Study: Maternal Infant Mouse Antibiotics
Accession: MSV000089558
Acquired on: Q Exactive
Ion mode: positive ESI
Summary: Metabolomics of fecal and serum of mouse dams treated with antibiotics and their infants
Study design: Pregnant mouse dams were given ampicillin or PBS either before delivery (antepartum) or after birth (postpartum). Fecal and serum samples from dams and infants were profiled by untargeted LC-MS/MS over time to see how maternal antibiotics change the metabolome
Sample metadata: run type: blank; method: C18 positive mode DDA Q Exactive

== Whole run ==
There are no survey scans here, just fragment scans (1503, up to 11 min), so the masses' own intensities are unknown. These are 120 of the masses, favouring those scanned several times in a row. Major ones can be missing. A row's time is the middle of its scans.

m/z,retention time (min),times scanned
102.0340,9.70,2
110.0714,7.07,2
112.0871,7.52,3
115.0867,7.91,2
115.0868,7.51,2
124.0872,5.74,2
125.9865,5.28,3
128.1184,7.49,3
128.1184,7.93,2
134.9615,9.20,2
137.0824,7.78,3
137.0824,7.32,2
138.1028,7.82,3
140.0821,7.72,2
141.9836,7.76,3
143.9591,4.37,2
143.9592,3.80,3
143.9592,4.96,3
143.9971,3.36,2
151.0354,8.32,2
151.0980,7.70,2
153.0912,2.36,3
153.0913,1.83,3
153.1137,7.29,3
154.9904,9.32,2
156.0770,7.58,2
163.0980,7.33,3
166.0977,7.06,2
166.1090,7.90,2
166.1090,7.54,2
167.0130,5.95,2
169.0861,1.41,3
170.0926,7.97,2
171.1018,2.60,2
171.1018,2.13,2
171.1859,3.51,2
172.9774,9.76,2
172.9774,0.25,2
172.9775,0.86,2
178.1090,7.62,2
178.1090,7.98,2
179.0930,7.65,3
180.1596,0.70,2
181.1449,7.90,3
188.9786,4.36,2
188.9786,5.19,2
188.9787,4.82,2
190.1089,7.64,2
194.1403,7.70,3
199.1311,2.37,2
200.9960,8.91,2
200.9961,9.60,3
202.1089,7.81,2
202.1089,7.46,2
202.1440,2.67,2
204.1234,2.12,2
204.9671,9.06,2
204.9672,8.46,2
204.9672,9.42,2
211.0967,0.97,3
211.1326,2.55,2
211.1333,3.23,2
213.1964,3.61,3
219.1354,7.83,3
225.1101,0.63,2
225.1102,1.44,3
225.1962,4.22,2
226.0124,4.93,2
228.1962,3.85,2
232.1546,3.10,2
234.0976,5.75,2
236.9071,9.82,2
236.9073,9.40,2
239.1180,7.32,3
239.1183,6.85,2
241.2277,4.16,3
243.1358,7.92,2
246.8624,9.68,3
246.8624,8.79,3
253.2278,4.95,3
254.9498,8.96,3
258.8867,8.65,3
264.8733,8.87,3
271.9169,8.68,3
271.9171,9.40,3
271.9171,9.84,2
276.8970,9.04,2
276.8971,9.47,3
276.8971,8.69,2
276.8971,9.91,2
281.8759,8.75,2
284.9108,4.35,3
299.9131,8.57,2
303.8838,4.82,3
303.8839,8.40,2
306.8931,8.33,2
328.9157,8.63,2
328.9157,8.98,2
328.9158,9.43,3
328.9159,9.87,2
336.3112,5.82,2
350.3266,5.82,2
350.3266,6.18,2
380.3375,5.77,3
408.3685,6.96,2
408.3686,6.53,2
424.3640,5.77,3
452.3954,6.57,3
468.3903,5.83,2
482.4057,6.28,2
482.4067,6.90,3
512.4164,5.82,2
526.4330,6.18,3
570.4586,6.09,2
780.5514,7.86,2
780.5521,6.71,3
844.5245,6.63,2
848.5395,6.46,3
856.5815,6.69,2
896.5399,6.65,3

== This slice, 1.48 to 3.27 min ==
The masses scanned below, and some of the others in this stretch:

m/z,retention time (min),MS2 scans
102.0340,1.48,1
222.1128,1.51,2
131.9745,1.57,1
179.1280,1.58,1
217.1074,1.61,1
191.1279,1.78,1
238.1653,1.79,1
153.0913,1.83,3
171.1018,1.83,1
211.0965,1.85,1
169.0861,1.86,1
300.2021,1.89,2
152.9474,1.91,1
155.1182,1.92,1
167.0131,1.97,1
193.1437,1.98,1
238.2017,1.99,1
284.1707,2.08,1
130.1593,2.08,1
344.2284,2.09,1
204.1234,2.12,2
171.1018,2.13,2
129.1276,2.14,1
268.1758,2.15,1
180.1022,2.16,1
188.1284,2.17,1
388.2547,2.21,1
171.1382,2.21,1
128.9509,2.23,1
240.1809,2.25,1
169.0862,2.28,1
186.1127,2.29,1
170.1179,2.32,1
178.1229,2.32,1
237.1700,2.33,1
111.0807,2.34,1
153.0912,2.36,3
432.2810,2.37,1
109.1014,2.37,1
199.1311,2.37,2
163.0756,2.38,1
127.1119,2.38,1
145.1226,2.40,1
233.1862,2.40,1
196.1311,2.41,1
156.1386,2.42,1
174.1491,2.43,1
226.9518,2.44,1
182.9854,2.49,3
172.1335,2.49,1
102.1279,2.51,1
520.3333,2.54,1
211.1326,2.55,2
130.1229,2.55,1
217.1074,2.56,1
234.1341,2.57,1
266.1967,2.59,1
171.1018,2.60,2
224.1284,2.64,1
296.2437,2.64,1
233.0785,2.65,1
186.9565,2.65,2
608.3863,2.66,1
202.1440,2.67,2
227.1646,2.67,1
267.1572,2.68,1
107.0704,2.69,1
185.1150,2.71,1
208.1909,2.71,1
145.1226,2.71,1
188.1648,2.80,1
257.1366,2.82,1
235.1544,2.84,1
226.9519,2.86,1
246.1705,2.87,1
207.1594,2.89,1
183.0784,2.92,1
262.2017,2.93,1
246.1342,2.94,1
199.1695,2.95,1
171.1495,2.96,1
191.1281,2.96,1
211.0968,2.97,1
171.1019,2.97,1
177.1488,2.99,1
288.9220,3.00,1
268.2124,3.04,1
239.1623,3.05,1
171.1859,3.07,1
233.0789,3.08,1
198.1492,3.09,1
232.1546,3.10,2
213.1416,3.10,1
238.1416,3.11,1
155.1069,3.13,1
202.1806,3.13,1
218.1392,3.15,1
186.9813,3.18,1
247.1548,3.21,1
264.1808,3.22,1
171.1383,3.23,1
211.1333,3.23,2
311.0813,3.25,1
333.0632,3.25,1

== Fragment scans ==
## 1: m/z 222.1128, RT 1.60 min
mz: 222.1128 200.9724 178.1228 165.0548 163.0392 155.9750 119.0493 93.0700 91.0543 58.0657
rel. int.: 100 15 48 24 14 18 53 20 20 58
Composition C12H16NO3+; not identified further.
Peaks:
  58.0657 C3H8N+ (C9H8O3 lost)
  91.0543 C7H7+ (C5H9NO3 lost)
  93.0700 C7H9+ (C5H7NO3 lost)
  119.0493 C8H7O+ (C4H9NO2 lost)
  163.0392 C9H7O3+ (C3H9N lost)
  165.0548 C9H9O3+ (C3H7N lost)
  178.1228 C11H16NO+ (CO2 lost)
  222.1128 C12H16NO3+ (precursor)

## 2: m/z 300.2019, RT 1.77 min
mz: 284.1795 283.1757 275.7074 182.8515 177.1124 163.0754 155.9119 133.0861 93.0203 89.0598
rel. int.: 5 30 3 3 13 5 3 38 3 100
C12H26O7, seen as [M+NH4]+; assigned to Hexaethylene glycol, OCCOCCOCCOCCOCCOCCO. Class: Organooxygen compounds.
Candidates for C12H26O7 [M+NH4]+, with the chance of each:
  Hexaethylene glycol, OCCOCCOCCOCCOCCOCCO (0.91)
  not listed (0.09)
Peaks:
  89.0598 C4H9O2+ (piece *CCOCCO)
  133.0861 C6H13O3+ (piece *CCOCCOCCO)
  163.0754 C10H11O2+
  283.1757 C12H27O7+ (NH3 lost)

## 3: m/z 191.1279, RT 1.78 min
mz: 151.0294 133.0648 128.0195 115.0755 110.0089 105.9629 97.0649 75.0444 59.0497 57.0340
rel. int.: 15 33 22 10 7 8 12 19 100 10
Composition C9H19O4+; not identified further.
Peaks:
  57.0340 C3H5O+ (C6H14O3 lost)
  59.0497 C3H7O+ (C6H12O3 lost)
  75.0444 C3H7O2+ (C6H12O2 lost)
  97.0649 C6H9O+
  115.0755 C6H11O2+ (C3H8O2 lost)

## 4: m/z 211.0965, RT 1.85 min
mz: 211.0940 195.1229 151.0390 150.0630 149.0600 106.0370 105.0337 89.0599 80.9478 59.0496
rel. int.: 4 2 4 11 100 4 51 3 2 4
Ion C11H15O4+, likely [M+H]+ of C11H14O4; structure open. Class: Benzene and substituted derivatives.
Candidates for C11H14O4 [M+H]+, with the chance of each:
  2-(2-Hydroxyethoxy)ethyl benzoate, O=C(OCCOCCO)c1ccccc1 (0.57)
  not listed (0.43)
Peaks:
  59.0496 C3H7O+ (C8H8O3 lost)
  105.0337 C7H5O+ (C4H10O3 lost)
  149.0600 C9H9O2+ (C2H6O2 lost)
  151.0390 C8H7O3+ (C3H8O lost)

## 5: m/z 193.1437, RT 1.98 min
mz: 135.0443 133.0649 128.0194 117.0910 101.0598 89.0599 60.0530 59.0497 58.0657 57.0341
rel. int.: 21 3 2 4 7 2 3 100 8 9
Ion C9H21O4+, likely [M+H]+ of C9H20O4; structure open. Class: Organooxygen compounds.
Candidates for C9H20O4 [M+H]+, with the chance of each:
  2-[2-(2-hydroxypropoxy)propoxy]propan-1-ol, CC(O)COC(C)COC(C)CO (0.34)
  3-[3-(3-hydroxypropoxy)propoxy]propan-1-ol, OCCCOCCCOCCCO (0.28)
  1-[2-(2-hydroxypropoxy)propoxy]propan-2-ol, CC(O)COCC(C)OCC(C)O (0.05)
  not listed (0.33)
Peaks:
  57.0341 C3H5O+
  59.0497 C3H7O+ (C6H14O3 lost)
  101.0598 C5H9O2+
  117.0910 C6H13O2+ (C3H8O2 lost)

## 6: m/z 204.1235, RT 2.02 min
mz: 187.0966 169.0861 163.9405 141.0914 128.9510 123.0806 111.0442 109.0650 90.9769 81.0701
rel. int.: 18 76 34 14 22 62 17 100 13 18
Ion C9H18NO4+, likely [M+NH4]+ of C9H14O4; structure open.
Peaks:
  81.0701 C6H9+ (C3H9NO4 lost)
  109.0650 C7H9O+
  111.0442 C6H7O2+
  123.0806 C8H11O+
  141.0914 C8H13O2+ (CH5NO2 lost)
  169.0861 C9H13O3+ (H2O + NH3 lost)
  187.0966 C9H15O4+ (NH3 lost)

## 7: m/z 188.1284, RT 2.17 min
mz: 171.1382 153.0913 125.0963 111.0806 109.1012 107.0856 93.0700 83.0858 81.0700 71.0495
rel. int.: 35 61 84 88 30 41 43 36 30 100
Composition C9H18NO3+; not identified further.
Peaks:
  71.0495 C4H7O+ (C5H11NO2 lost)
  81.0700 C6H9+ (C3H9NO3 lost)
  83.0858 C6H11+ (C3H7NO3 lost)
  93.0700 C7H9+
  107.0856 C8H11+
  109.1012 C8H13+ (CH5NO3 lost)
  111.0806 C7H11O+ (C2H7NO2 lost)
  125.0963 C8H13O+ (CH5NO2 lost)
  153.0913 C9H13O2+ (H2O + NH3 lost)

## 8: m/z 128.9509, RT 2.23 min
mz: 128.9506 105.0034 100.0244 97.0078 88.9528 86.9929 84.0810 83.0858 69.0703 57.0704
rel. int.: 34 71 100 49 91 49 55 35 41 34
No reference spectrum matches. Formula: undetermined.

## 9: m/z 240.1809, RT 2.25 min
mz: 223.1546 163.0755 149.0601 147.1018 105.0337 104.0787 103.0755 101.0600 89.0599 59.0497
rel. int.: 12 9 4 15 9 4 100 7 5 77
C10H22O5, seen as [M+NH4]+; assigned to Tetraglyme, COCCOCCOCCOCCOC. Class: Organooxygen compounds.
Candidates for C10H22O5 [M+NH4]+, with the chance of each:
  Tetraglyme, COCCOCCOCCOCCOC (0.95)
  not listed (0.05)
Peaks:
  59.0497 C3H7O+
  89.0599 C4H9O2+ (piece *COCCOC)
  101.0600 C5H9O2+
  103.0755 C5H11O2+ (piece *CCOCCOC)
  147.1018 C7H15O3+ (piece *CCOCCOCCOC)
  223.1546 C10H23O5+ (NH3 lost)

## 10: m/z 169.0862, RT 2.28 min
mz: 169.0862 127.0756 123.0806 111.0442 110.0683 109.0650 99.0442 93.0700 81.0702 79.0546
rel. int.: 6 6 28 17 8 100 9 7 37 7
Level 3: related to the [M+H]+ ion of 4-hydroxy-3-methylbenzoic acid, Cc1cc(C(=O)O)ccc1O, with +CH4 (+16.0313 Da). So [M+H]+ of C9H12O3. The scaffold is a hypothesis.
Peaks:
  79.0546 C6H7+ (C3H6O3 lost)
  81.0702 C6H9+ (C3H4O3 lost)
  93.0700 C7H9+ (C2H4O3 lost)
  109.0650 C7H9O+ (C2H4O2 lost)
  111.0442 C6H7O2+ (C3H6O lost)
  123.0806 C8H11O+ (CH2O2 lost)
  127.0756 C7H11O2+ (C2H2O lost)
  169.0862 C9H13O3+ (precursor)

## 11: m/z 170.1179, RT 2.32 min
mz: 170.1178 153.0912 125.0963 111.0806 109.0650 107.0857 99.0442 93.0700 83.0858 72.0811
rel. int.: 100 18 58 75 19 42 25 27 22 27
Composition C9H16NO2+; not identified further.
Peaks:
  72.0811 C4H10N+ (C5H6O2 lost)
  83.0858 C6H11+ (C3H5NO2 lost)
  93.0700 C7H9+ (C2H7NO2 lost)
  99.0442 C5H7O2+ (C4H9N lost)
  107.0857 C8H11+ (CH5NO2 lost)
  109.0650 C7H9O+ (C2H7NO lost)
  111.0806 C7H11O+ (C2H5NO lost)
  125.0963 C8H13O+ (CH3NO lost)
  153.0912 C9H13O2+ (NH3 lost)
  170.1178 C9H16NO2+ (precursor)

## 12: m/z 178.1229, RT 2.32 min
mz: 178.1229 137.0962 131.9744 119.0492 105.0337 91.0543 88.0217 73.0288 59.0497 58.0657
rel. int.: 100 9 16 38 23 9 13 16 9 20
Composition C11H16NO+; not identified further.
Candidates for C11H16NO [M]+, with the chance of each:
  trimethyl(phenacyl)azanium, C[N+](C)(C)CC(=O)c1ccccc1 (0.33)
  not listed (0.67)
Peaks:
  58.0657 C3H8N+ (C8H8O lost)
  59.0497 C3H7O+ (C8H9N lost)
  91.0543 C7H7+ (C4H9NO lost)
  105.0337 C7H5O+ (C4H11N lost)
  119.0492 C8H7O+ (C3H9N lost)
  137.0962 C9H13O+ (C2H3N lost)
  178.1229 C11H16NO+ (precursor)

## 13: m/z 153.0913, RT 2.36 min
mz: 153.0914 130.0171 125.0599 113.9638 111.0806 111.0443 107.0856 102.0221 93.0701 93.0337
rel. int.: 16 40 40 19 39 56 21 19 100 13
Composition C9H13O2+; not identified further.
Peaks:
  93.0337 C6H5O+ (C3H8O lost)
  93.0701 C7H9+ (C2H4O2 lost)
  107.0856 C8H11+ (CH2O2 lost)
  111.0443 C6H7O2+ (C3H6 lost)
  111.0806 C7H11O+ (C2H2O lost)
  125.0599 C7H9O2+ (C2H4 lost)
  153.0914 C9H13O2+ (precursor)

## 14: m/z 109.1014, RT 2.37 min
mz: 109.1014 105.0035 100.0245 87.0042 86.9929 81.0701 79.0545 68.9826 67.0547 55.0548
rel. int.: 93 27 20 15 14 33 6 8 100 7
Composition C8H13+; not identified further.
Peaks:
  55.0548 C4H7+ (C4H6 lost)
  67.0547 C5H7+ (C3H6 lost)
  79.0545 C6H7+ (C2H6 lost)
  81.0701 C6H9+ (C2H4 lost)
  109.1014 C8H13+ (precursor)

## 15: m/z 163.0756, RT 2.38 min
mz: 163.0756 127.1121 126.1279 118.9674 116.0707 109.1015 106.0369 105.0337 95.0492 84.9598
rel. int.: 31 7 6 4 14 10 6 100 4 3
Composition C10H11O2+; not identified further. Possibly formed in the source.
Peaks:
  95.0492 C6H7O+ (C4H4O lost)
  105.0337 C7H5O+ (C3H6O lost)
  163.0756 C10H11O2+ (precursor)

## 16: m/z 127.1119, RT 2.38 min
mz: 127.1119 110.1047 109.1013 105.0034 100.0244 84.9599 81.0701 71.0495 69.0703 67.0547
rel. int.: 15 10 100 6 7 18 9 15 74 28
Composition C8H15O+; not identified further.
Candidates for C8H14O [M+H]+, with the chance of each:
  sulcatone, CC(=O)CCC=C(C)C (0.32)
  5-Octen-2-one, CCC=CCCC(C)=O (0.05)
  5-Methyl-5-hepten-2-one, CC=C(C)CCC(C)=O (0.05)
  not listed (0.58)
Peaks:
  67.0547 C5H7+ (C3H8O lost)
  69.0703 C5H9+ (C3H6O lost)
  71.0495 C4H7O+ (C4H8 lost)
  81.0701 C6H9+ (C2H6O lost)
  109.1013 C8H13+ (H2O lost)
  127.1119 C8H15O+ (precursor)

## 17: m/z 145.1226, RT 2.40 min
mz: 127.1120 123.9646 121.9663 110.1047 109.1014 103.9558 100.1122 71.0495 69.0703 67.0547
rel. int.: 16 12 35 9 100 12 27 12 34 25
Ion C8H17O2+, likely [M+H]+ of C8H16O2; structure open.
Peaks:
  67.0547 C5H7+
  69.0703 C5H9+ (C3H8O2 lost)
  71.0495 C4H7O+ (C4H10O lost)
  109.1014 C8H13+ (2 H2O lost)
  127.1120 C8H15O+ (H2O lost)

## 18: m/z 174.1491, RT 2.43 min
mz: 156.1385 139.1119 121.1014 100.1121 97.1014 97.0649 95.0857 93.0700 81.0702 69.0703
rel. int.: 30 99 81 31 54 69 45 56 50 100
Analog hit: Allyl hexanoate | C=CCOC(=O)CCCCC | [M+H]+ | delta +17.0265 | +H3N. Ion formula C9H20NO2+. Treat the relationship as a lead only.
Peaks:
  69.0703 C5H9+ (C4H11NO2 lost)
  81.0702 C6H9+
  93.0700 C7H9+
  95.0857 C7H11+
  97.0649 C6H9O+
  97.1014 C7H13+ (C2H7NO2 lost)
  100.1121 C6H14N+ (C3H6O2 lost)
  121.1014 C9H13+ (2 H2O + NH3 lost)
  139.1119 C9H15O+ (H2O + NH3 lost)
  156.1385 C9H18NO+ (H2O lost)

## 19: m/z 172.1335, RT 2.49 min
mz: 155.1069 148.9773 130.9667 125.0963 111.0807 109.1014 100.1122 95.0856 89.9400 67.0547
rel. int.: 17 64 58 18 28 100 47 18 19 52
Composition C9H18NO2+; not identified further.
Peaks:
  67.0547 C5H7+ (C4H11NO2 lost)
  95.0856 C7H11+ (C2H7NO2 lost)
  109.1014 C8H13+ (CH5NO2 lost)
  111.0807 C7H11O+ (C2H7NO lost)
  125.0963 C8H13O+ (CH5NO lost)
  155.1069 C9H15O2+ (NH3 lost)

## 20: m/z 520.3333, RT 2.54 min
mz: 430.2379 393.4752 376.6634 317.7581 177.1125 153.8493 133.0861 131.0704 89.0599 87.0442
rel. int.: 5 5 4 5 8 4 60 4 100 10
[M+NH4]+ of C22H46O12. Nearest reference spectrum undecaethylene glycol, C(COCCOCCOCCOCCOCCOCCOCCOCCOCCO)OCCO; the fit is partial, so an isomer is as likely.
Peaks:
  87.0442 C4H7O2+
  89.0599 C4H9O2+
  131.0704 C6H11O3+
  133.0861 C6H13O3+
  177.1125 C8H17O4+

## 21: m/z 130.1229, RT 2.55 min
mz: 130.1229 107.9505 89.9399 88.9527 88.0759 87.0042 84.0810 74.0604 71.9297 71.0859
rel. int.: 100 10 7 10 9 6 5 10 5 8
Ion C7H16NO+, likely [M+H]+ of C7H15NO; structure open.
Peaks:
  71.0859 C5H11+ (C2H5NO lost)
  74.0604 C3H8NO+ (C4H8 lost)
  84.0810 C5H10N+ (C2H6O lost)
  88.0759 C4H10NO+ (C3H6 lost)
  130.1229 C7H16NO+ (precursor)

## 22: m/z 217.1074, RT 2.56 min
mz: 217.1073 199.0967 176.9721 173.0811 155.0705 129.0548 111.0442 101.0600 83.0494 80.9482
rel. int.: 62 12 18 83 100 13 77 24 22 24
Composition C10H17O5+; not identified further.
Peaks:
  83.0494 C5H7O+ (C5H10O4 lost)
  101.0600 C5H9O2+ (C5H8O3 lost)
  111.0442 C6H7O2+ (C4H10O3 lost)
  129.0548 C6H9O3+ (C4H8O2 lost)
  155.0705 C8H11O3+ (C2H6O2 lost)
  173.0811 C8H13O4+ (C2H4O lost)
  199.0967 C10H15O4+ (H2O lost)
  217.1073 C10H17O5+ (precursor)

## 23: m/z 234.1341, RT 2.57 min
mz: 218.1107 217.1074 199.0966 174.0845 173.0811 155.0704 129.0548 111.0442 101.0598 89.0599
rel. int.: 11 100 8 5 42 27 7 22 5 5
Composition C10H20NO5+; not identified further.
Peaks:
  89.0599 C4H9O2+ (C6H11NO3 lost)
  101.0598 C5H9O2+ (C5H11NO3 lost)
  111.0442 C6H7O2+
  129.0548 C6H9O3+ (C4H11NO2 lost)
  155.0704 C8H11O3+
  173.0811 C8H13O4+ (C2H7NO lost)
  199.0966 C10H15O4+ (H2O + NH3 lost)
  217.1074 C10H17O5+ (NH3 lost)

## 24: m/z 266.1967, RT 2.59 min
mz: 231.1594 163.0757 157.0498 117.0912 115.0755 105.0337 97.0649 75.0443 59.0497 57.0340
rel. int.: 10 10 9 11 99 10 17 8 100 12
Ion C12H28NO5+, likely [M+NH4]+ of C12H24O5; structure open.
Peaks:
  57.0340 C3H5O+
  59.0497 C3H7O+
  75.0443 C3H7O2+ (C9H21NO3 lost)
  97.0649 C6H9O+
  105.0337 C7H5O+
  115.0755 C6H11O2+
  117.0912 C6H13O2+ (C6H15NO3 lost)
  231.1594 C12H23O4+ (H2O + NH3 lost)

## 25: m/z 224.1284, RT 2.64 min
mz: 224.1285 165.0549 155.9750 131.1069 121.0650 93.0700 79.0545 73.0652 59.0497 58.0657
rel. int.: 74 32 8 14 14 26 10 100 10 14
Composition C12H18NO3+; not identified further.
Peaks:
  58.0657 C3H8N+ (C9H10O3 lost)
  59.0497 C3H7O+ (C9H11NO2 lost)
  73.0652 C4H9O+ (C8H9NO2 lost)
  79.0545 C6H7+ (C6H11NO3 lost)
  93.0700 C7H9+ (C5H9NO3 lost)
  121.0650 C8H9O+ (C4H9NO2 lost)
  131.1069 C7H15O2+ (C5H3NO lost)
  165.0549 C9H9O3+ (C3H9N lost)
  224.1285 C12H18NO3+ (precursor)

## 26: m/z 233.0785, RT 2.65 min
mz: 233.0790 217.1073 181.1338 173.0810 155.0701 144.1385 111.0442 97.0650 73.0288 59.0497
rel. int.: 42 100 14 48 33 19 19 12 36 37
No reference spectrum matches. Formula: undetermined. Low-mass fragments fit 111.0442 C6H7O2+, 97.0650 C6H9O+, 73.0288 C3H5O2+, 59.0497 C3H7O+.

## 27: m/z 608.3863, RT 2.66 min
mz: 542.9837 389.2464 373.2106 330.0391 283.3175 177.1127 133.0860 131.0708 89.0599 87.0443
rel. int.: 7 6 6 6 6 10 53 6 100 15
Likely HO-PEG13-OH, OCCOCCOCCOCCOCCOCCOCCOCCOCCOCCOCCOCCOCCO (C26H54O14, [M+NH4]+). Class: Organooxygen compounds. A better scan would help confirm this.
Candidates for C26H54O14 [M+NH4]+, with the chance of each:
  HO-PEG13-OH, OCCOCCOCCOCCOCCOCCOCCOCCOCCOCCOCCOCCOCCO (0.74)
  not listed (0.26)
Peaks:
  87.0443 C4H7O2+
  89.0599 C4H9O2+ (piece *CCOCCO)
  131.0708 C6H11O3+
  133.0860 C6H13O3+ (piece *CCOCCOCCO)
  177.1127 C8H17O4+ (piece *CCOCCOCCOCCO)

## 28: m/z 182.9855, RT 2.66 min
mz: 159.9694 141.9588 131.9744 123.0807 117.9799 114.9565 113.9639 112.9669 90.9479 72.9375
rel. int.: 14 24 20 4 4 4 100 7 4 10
Likely inorganic or metal-containing ion.

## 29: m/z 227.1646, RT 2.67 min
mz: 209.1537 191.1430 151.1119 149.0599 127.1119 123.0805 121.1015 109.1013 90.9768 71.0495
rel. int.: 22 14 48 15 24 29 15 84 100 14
Ion C13H23O3+, likely [M+H]+ of C13H22O3; structure open.
Peaks:
  71.0495 C4H7O+ (C9H16O2 lost)
  109.1013 C8H13+ (C5H10O3 lost)
  121.1015 C9H13+ (C4H10O3 lost)
  123.0805 C8H11O+ (C5H12O2 lost)
  127.1119 C8H15O+ (C5H8O2 lost)
  151.1119 C10H15O+ (C3H8O2 lost)
  191.1430 C13H19O+ (2 H2O lost)
  209.1537 C13H21O2+ (H2O lost)

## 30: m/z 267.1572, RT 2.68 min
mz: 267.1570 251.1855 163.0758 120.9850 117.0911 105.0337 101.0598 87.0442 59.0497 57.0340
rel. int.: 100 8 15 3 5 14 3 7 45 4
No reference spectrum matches. Tentative formulas, best first: C13H24NaO4+ 0.13. Low-mass fragments fit 117.0911 C6H13O2+, 101.0598 C5H9O2+, 87.0442 C4H7O2+, 59.0497 C3H7O+, 57.0340 C3H5O+.

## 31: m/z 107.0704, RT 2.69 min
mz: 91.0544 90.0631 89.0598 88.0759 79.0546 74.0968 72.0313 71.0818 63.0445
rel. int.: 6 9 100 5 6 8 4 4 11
Ion C4H11O3+, likely [M+H]+ of C4H10O3; structure open. A better scan would help confirm this.
Peaks:
  63.0445 C2H7O2+ (C2H4O lost)
  89.0598 C4H9O2+ (H2O lost)

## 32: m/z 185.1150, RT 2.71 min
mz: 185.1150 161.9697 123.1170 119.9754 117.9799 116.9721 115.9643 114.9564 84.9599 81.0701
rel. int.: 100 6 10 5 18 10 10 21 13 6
Likely inorganic or metal-containing ion. A better scan would help confirm this.

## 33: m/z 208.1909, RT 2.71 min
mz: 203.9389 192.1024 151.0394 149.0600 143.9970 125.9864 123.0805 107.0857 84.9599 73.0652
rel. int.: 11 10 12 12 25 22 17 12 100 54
Best ion formula, uncertain: C10H26NO3+. A better scan would help confirm this. Some main peaks are unassigned, so the spectrum may be mixed.

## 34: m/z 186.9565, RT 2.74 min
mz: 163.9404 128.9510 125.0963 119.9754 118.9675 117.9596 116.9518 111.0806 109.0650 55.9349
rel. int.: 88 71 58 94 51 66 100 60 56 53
Likely inorganic or metal-containing ion.

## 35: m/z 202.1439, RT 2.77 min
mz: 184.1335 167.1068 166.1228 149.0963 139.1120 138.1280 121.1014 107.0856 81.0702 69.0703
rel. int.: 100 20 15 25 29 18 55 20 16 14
Composition C10H20NO3+; not identified further.
Peaks:
  69.0703 C5H9+ (C5H11NO3 lost)
  81.0702 C6H9+ (C4H11NO3 lost)
  107.0856 C8H11+
  121.1014 C9H13+
  138.1280 C9H16N+ (CH2O2 + H2O lost)
  139.1120 C9H15O+ (CH5NO2 lost)
  149.0963 C10H13O+ (2 H2O + NH3 lost)
  166.1228 C10H16NO+ (2 H2O lost)
  167.1068 C10H15O2+ (H2O + NH3 lost)
  184.1335 C10H18NO2+ (H2O lost)

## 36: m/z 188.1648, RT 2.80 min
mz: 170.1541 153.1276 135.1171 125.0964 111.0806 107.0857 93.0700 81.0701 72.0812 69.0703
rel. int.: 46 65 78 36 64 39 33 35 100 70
Composition C10H22NO2+; not identified further.
Peaks:
  69.0703 C5H9+ (C5H13NO2 lost)
  81.0701 C6H9+
  93.0700 C7H9+
  107.0857 C8H11+
  111.0806 C7H11O+
  125.0964 C8H13O+
  135.1171 C10H15+ (2 H2O + NH3 lost)
  153.1276 C10H17O+ (H2O + NH3 lost)
  170.1541 C10H20NO+ (H2O lost)

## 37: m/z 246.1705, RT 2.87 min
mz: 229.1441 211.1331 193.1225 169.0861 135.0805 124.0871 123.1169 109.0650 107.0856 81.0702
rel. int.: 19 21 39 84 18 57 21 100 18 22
Ion C12H24NO4+, likely [M+NH4]+ of C12H20O4; structure open.
Peaks:
  81.0702 C6H9+ (C6H15NO4 lost)
  107.0856 C8H11+
  109.0650 C7H9O+
  123.1169 C9H15+ (C3H9NO4 lost)
  135.0805 C9H11O+
  169.0861 C9H13O3+
  193.1225 C12H17O2+ (2 H2O + NH3 lost)
  211.1331 C12H19O3+ (H2O + NH3 lost)
  229.1441 C12H21O4+ (NH3 lost)

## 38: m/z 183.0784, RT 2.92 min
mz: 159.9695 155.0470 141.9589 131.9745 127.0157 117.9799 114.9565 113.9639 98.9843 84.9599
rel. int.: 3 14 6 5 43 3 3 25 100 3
C6H15O4P, seen as [M+H]+; assigned to Triethyl phosphate, CCOP(=O)(OCC)OCC. Class: Organic phosphoric acids and derivatives.
Candidates for C6H15O4P [M+H]+, with the chance of each:
  Triethyl phosphate, CCOP(=O)(OCC)OCC (0.97)
  not listed (0.03)
Peaks:
  98.9843 H4O4P+ (C6H12 lost)
  127.0157 C2H8O4P+ (C4H8 lost)
  155.0470 C4H12O4P+ (C2H4 lost)

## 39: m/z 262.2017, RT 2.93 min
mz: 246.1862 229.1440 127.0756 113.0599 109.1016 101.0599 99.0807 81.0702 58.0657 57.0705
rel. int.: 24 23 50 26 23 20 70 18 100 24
Composition C13H28NO4+; not identified further.
Peaks:
  57.0705 C4H9+
  81.0702 C6H9+
  99.0807 C6H11O+ (C7H17NO3 lost)
  101.0599 C5H9O2+ (C8H19NO2 lost)
  109.1016 C8H13+
  113.0599 C6H9O2+
  127.0756 C7H11O2+

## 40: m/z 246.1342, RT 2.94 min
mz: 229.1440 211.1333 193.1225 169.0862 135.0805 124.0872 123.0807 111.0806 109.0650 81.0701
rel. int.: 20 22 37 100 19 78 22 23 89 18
Ion C11H20NO5+, likely [M+NH4]+ of C11H16O5; structure open.
Peaks:
  81.0701 C6H9+ (C5H11NO5 lost)
  109.0650 C7H9O+ (C4H11NO4 lost)
  111.0806 C7H11O+ (C4H9NO4 lost)
  123.0807 C8H11O+ (C3H9NO4 lost)
  135.0805 C9H11O+
  169.0862 C9H13O3+ (C2H7NO2 lost)

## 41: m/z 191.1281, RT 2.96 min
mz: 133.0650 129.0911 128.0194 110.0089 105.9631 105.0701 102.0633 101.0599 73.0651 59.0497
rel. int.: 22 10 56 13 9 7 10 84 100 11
Ion C9H19O4+, likely [M+H]+ of C9H18O4; structure open.
Candidates for C9H18O4 [M+H]+, with the chance of each:
  1-(1-methoxypropan-2-yloxy)propan-2-yl acetate, COCC(C)OCC(C)OC(C)=O (0.35)
  not listed (0.65)
Peaks:
  59.0497 C3H7O+ (C6H12O3 lost)
  73.0651 C4H9O+ (C5H10O3 lost)
  101.0599 C5H9O2+ (C4H10O2 lost)
  105.0701 C8H9+
  129.0911 C7H13O2+ (C2H6O2 lost)

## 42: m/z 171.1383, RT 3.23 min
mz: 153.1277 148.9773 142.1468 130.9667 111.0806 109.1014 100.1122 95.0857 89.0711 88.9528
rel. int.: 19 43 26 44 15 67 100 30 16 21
Ion C10H19O2+, likely [M+H]+ of C10H18O2; structure open. Some main peaks are unassigned, so the spectrum may be mixed.

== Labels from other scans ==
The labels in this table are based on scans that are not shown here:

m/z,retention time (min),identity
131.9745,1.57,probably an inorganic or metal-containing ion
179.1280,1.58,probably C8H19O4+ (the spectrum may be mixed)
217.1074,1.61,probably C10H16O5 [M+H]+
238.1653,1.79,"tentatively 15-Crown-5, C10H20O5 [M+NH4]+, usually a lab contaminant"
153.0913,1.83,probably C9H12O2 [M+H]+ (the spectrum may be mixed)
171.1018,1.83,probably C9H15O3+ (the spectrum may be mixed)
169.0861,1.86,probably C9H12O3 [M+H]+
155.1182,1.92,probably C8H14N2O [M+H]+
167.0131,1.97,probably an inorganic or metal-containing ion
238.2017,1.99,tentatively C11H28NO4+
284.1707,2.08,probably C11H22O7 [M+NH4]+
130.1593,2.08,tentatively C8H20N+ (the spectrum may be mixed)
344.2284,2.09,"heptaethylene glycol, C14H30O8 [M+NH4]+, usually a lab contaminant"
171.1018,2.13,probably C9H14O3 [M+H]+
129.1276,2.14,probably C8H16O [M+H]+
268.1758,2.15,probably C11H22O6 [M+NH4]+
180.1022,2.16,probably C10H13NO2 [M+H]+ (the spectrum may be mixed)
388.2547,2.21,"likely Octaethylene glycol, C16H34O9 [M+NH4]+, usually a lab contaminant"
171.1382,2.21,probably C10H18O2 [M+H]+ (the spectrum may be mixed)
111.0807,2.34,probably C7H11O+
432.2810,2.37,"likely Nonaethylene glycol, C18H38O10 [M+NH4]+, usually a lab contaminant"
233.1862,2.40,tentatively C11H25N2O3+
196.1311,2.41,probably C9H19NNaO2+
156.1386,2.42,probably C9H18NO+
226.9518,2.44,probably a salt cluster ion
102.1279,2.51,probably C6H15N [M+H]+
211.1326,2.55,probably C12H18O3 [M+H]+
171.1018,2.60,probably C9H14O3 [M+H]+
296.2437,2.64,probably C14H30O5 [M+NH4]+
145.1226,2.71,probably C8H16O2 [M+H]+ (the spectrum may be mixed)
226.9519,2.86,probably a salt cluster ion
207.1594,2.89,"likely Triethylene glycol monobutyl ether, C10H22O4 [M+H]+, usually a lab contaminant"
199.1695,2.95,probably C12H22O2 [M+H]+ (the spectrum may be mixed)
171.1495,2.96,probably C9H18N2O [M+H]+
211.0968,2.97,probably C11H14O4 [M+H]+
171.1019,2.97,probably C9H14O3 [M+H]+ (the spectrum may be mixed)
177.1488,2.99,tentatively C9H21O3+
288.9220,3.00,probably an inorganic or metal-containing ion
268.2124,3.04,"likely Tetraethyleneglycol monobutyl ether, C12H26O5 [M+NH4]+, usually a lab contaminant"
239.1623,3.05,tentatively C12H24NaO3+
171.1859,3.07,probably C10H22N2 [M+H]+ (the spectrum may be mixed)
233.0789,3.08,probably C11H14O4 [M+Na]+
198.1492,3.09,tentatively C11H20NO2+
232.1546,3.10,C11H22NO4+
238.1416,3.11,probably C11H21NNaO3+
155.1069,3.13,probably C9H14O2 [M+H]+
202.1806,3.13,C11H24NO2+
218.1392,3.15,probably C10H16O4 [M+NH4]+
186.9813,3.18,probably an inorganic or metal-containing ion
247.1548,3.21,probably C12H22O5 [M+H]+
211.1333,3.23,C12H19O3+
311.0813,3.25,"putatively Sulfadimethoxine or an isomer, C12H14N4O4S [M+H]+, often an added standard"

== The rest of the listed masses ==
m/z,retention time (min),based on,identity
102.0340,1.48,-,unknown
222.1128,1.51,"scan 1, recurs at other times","C12H16NO3+ (perhaps background, or a peak's tail)"
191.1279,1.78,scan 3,C9H19O4+
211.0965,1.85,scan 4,probably C11H14O4 [M+H]+
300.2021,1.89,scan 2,"Hexaethylene glycol, C12H26O7 [M+NH4]+, usually a lab contaminant"
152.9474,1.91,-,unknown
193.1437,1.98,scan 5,probably C9H20O4 [M+H]+
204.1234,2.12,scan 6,probably C9H14O4 [M+NH4]+
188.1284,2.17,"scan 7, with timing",probably [M+NH4]+ of the molecule that gives 171.1018 (C9H14O3)
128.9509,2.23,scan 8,unknown
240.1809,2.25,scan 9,"Tetraglyme, C10H22O5 [M+NH4]+, usually a lab contaminant"
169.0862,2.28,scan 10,probably C9H12O3 [M+H]+
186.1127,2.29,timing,probably [M+NH4]+ of the molecule that gives 169.0862 (C9H12O3)
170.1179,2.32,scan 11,C9H16NO2+
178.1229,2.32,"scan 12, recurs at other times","C11H16NO+ (perhaps background, or a peak's tail)"
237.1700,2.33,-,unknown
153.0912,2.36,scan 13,C9H13O2+
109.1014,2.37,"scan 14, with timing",probably [M+H-2H2O]+ of the molecule that gives 145.1226 (C8H16O2)
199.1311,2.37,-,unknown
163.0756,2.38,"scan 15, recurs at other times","C10H11O2+ (perhaps background, or a peak's tail)"
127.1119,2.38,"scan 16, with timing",probably [M+H-H2O]+ of the molecule that gives 145.1226 (C8H16O2)
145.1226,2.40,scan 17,probably C8H16O2 [M+H]+
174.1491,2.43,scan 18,C9H20NO2+
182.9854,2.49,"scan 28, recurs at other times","probably an inorganic or metal-containing ion (perhaps background, or a peak's tail)"
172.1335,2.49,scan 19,C9H18NO2+
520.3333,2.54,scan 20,"tentatively undecaethylene glycol or an isomer, C22H46O12 [M+NH4]+, usually a lab contaminant"
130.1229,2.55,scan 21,probably C7H15NO [M+H]+
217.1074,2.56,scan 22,C10H17O5+
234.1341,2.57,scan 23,C10H20NO5+
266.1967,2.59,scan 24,probably C12H24O5 [M+NH4]+
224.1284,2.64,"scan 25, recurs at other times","C12H18NO3+ (perhaps background, or a peak's tail)"
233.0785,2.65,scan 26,unknown
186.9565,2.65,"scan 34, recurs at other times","probably an inorganic or metal-containing ion (perhaps background, or a peak's tail)"
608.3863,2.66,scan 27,"likely HO-PEG13-OH, C26H54O14 [M+NH4]+, usually a lab contaminant"
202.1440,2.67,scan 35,C10H20NO3+
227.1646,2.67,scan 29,probably C13H22O3 [M+H]+
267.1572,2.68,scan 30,unknown
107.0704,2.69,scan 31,probably C4H10O3 [M+H]+
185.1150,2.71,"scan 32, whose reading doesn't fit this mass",unknown
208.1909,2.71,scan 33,tentatively C10H26NO3+ (the spectrum may be mixed)
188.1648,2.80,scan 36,C10H22NO2+
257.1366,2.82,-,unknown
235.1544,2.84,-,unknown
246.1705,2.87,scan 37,probably C12H20O4 [M+NH4]+
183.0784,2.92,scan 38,"Triethyl phosphate, C6H15O4P [M+H]+, usually a lab contaminant"
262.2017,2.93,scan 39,C13H28NO4+
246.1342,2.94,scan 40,probably C11H16O5 [M+NH4]+
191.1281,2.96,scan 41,probably C9H18O4 [M+H]+
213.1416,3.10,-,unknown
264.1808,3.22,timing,probably [M+NH4]+ of the molecule that gives 247.1548 (C12H22O5)
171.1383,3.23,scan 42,probably C10H18O2 [M+H]+ (the spectrum may be mixed)
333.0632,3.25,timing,"probably [M+Na]+ of the molecule that gives 311.0813 (putatively Sulfadimethoxine or an isomer), often an added standard"

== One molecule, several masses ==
- At 2.13 min, 2 masses probably come from one molecule, C9H14O3: 171.1018 [M+H]+ and 188.1284 [M+NH4]+.
- At 2.28 min, 2 masses probably come from one molecule, C9H12O3: 169.0862 [M+H]+ and 186.1127 [M+NH4]+.
- At 2.40 min, 3 masses probably come from one molecule, C8H16O2: 145.1226 [M+H]+, 127.1119 [M+H-H2O]+ and 109.1014 [M+H-2H2O]+.
- At 3.21 min, 2 masses probably come from one molecule, C12H22O5: 247.1548 [M+H]+ and 264.1808 [M+NH4]+.
- At 3.25 min, 2 masses probably come from one molecule, putatively Sulfadimethoxine or an isomer (C12H14N4O4S), often an added standard: 311.0813 [M+H]+ and 333.0632 [M+Na]+.